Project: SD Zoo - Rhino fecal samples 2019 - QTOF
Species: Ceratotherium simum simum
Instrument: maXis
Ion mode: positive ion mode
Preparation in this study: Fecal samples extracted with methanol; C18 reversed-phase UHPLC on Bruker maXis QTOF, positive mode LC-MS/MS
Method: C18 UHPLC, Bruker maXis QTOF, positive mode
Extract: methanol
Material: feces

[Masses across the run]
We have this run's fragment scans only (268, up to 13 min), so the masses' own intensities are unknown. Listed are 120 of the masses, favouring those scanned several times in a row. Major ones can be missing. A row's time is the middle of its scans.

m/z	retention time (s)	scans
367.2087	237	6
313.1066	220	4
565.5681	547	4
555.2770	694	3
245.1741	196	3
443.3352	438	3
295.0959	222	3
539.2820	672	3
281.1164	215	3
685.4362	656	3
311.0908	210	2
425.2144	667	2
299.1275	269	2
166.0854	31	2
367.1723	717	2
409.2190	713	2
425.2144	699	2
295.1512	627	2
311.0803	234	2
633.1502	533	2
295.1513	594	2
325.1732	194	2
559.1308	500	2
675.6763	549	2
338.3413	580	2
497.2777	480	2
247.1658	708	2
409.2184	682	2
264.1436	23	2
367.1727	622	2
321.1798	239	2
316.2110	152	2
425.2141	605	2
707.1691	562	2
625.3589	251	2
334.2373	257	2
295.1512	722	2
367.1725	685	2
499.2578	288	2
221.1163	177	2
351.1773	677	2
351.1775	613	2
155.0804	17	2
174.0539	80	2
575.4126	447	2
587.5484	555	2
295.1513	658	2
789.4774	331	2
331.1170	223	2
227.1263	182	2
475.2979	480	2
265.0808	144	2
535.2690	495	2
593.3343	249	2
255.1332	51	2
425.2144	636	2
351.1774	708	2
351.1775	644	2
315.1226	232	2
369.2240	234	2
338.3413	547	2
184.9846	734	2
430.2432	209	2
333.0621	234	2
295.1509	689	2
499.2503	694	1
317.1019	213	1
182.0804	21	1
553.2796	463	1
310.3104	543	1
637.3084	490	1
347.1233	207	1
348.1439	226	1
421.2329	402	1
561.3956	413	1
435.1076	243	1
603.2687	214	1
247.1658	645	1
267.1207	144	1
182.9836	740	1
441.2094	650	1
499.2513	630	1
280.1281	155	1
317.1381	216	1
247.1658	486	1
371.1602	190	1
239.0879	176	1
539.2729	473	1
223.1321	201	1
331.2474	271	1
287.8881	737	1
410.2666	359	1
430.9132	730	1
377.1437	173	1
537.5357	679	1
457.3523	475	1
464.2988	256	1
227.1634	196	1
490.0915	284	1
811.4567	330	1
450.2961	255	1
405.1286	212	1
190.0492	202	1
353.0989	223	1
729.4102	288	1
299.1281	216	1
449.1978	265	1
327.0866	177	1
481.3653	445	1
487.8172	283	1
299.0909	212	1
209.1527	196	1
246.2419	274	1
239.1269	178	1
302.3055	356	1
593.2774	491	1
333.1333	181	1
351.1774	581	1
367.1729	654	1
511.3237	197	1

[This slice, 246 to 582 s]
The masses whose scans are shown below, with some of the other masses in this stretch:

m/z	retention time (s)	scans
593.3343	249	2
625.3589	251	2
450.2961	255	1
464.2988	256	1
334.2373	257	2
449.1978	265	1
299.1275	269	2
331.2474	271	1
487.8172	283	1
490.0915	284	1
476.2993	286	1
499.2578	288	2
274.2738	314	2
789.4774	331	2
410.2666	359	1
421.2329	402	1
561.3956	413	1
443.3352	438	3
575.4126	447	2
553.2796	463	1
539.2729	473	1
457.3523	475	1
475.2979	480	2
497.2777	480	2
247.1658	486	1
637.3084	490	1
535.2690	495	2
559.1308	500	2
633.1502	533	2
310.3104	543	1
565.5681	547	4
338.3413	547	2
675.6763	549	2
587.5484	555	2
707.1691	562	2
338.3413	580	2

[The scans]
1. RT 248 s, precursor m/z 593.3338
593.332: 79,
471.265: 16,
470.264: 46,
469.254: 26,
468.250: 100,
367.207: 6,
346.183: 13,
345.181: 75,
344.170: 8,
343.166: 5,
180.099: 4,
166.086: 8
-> Peaks explained: 343.166 C24H23O2+, 166.086 C9H12NO2+. Tentatively Urobilinogen, CCC1=C(C)C(Cc2[nH]c(Cc3[nH]c(CC4NC(=O)C(C)=C4CC)c(C)c3CCC(=O)O)c(CCC(=O)O)c2C)NC1=O (C33H44N4O6, [M+H]+). Class: Tetrapyrroles and derivatives.
Candidates for C33H44N4O6 [M+H]+, with the chance of each: Urobilinogen, CCC1=C(C)C(Cc2[nH]c(Cc3[nH]c(CC4NC(=O)C(C)=C4CC)c(C)c3CCC(=O)O)c(CCC(=O)O)c2C)NC1=O 0.58; CCC=C(C)C(Cc1[nH]c(C=C2N=C(CC3NC(=O)C(C)=C3CC)C(C)=C2CCC(=O)O)c(CCC(=O)O)c1C)NC=O 0.04; CCC1=C(C)C(Cc2[nH]c(Cc3[nH]c(CC4NC(=O)C(CC)=C4C)c(C)c3CCC(=O)O)c(CCC(=O)O)c2C)NC1=O 0.04; none of these 0.34

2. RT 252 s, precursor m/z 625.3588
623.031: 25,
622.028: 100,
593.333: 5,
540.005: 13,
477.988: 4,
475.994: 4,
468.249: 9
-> Composition C34H49N4O7+; not identified further. A better scan would help confirm this. Some main peaks are unassigned, so the spectrum may be mixed.

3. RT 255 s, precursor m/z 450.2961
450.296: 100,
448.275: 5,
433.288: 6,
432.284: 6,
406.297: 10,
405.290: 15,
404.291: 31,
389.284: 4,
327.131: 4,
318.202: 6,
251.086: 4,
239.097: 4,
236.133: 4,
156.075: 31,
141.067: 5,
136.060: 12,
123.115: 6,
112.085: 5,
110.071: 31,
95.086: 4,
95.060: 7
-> Ion C24H40N3O5+, likely [M+H]+ of C24H39N3O5; structure open. Class: Carboxylic acids and derivatives.

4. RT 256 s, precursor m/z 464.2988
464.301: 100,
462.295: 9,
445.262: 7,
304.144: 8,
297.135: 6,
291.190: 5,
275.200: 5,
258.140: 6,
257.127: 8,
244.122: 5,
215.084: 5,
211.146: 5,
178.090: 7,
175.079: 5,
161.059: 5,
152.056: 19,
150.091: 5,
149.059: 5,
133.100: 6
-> Tentative composition C26H42NO6+. A better scan would help confirm this.

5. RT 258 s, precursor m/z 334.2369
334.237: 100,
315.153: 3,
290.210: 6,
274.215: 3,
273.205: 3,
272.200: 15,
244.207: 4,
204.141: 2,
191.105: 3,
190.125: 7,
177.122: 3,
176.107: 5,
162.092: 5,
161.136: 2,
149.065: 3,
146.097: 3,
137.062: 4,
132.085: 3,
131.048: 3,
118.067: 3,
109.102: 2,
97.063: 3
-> Tentative composition C20H32NO3+.

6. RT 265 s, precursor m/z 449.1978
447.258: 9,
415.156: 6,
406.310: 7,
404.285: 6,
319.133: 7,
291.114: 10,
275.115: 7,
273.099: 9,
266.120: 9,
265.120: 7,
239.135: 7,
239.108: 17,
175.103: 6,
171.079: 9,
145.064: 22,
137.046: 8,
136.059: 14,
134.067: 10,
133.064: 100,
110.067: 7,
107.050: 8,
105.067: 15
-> Tentative composition C27H29O6+. A better scan would help confirm this.

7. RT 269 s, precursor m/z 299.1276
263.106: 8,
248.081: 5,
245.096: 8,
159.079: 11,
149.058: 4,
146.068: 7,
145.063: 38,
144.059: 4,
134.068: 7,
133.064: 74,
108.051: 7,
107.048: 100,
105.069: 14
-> Fragments: 245.096 C18H13O+, 159.079 C11H11O+, 145.063 C10H9O+, 133.064 C9H9O+, 107.048 C7H7O+, 105.069 C8H9+. C18H18O4, [M+H]+: Enterolactone or an isomer (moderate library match). O=C1OCC(Cc2cccc(O)c2)C1Cc1cccc(O)c1. Class: Furanoid lignans.

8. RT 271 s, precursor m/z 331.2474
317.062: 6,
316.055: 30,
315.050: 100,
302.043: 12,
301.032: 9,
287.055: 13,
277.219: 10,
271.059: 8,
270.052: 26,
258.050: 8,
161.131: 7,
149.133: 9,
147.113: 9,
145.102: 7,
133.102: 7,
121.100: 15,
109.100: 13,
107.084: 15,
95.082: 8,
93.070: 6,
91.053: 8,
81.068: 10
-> Peaks explained: 121.100 C9H13+, 107.084 C8H11+. Tentative composition C18H35O5+. Some main peaks are unassigned, so the spectrum may be mixed.

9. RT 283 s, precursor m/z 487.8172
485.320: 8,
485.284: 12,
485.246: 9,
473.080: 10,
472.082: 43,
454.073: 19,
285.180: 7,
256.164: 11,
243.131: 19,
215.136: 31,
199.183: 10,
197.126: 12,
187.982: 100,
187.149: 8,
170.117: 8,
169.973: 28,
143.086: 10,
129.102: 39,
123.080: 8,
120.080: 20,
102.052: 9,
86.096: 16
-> Fragments with one fitting formula: 120.080 C8H10N+, 86.096 C5H12N+.

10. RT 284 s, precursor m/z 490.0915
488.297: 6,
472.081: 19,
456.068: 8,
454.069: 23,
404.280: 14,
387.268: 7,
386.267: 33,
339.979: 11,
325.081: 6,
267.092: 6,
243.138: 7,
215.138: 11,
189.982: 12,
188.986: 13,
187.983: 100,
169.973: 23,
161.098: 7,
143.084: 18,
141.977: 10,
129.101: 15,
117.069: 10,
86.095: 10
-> Precursor loses 2 H2O to 454.069. Fragments with one fitting formula: 86.095 C5H12N+.

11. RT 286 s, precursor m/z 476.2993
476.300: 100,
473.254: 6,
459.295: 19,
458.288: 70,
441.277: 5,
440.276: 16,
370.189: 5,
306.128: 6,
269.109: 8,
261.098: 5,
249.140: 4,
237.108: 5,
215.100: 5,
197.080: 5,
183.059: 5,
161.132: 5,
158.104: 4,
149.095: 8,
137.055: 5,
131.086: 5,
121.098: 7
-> Ion C27H42NO6+, likely [M+H]+ of C27H41NO6; structure open.

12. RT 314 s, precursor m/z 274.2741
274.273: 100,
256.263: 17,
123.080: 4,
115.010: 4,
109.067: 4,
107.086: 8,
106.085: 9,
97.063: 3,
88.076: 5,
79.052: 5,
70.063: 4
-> Composition C16H36NO2+; not identified further. Class: Fatty Acyls.

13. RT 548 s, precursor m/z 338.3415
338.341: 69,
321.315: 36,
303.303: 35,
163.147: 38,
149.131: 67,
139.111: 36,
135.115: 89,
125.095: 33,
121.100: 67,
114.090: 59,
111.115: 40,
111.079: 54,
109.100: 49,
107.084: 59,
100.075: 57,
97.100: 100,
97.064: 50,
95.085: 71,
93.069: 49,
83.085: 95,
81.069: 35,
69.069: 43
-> Fragments: 135.115 C10H15+, 97.100 C7H13+, 83.085 C6H11+. Composition C22H44NO+; not identified further. Class: Fatty Acyls.

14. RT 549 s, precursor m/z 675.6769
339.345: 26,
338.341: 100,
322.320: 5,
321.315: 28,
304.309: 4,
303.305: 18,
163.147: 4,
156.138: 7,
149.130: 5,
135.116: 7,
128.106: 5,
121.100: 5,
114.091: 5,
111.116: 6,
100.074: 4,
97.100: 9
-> Composition C44H87N2O2+; not identified further. Class: Fatty Acyls.

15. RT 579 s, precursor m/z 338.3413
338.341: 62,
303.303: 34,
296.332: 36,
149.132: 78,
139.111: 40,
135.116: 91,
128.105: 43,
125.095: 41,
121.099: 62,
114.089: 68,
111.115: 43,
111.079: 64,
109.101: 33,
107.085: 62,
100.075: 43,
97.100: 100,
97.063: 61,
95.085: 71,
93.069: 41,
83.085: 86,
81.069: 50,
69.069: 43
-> [M+H]+ of FA 22:1 amide, C22H43NO; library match, given at the level the spectrum supports. The chain is known only by its carbons and double bonds. (fatty acid amide)

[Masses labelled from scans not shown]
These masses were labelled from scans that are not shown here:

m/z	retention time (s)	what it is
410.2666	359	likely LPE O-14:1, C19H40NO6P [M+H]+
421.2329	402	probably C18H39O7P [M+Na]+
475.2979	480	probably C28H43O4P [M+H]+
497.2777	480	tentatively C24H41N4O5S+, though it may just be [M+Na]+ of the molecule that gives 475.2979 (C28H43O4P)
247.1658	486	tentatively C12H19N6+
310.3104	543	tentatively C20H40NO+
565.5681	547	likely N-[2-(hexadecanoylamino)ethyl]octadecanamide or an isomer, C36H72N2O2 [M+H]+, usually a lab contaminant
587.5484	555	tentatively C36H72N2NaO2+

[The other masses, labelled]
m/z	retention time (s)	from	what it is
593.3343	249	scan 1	tentatively Urobilinogen, C33H44N4O6 [M+H]+
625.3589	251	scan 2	probably C34H49N4O7+ (the spectrum may be mixed)
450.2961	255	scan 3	probably C24H39N3O5 [M+H]+
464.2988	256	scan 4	tentatively C26H42NO6+
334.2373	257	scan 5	tentatively C20H32NO3+
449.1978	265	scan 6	tentatively C27H29O6+
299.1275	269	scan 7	tentatively Enterolactone or an isomer, C18H18O4 [M+H]+
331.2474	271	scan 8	tentatively C18H35O5+ (the spectrum may be mixed)
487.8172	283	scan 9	unknown
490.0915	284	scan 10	unknown
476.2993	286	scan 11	probably C27H41NO6 [M+H]+
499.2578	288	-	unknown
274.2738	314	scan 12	C16H36NO2+
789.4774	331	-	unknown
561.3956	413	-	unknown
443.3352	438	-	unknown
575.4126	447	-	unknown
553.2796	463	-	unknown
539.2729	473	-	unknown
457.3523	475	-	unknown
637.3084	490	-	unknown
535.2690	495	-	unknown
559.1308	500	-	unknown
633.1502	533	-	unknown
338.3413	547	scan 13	C22H44NO+
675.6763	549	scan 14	C44H87N2O2+
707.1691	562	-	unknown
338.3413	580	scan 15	putatively FA 22:1 amide, C22H43NO [M+H]+, usually a lab contaminant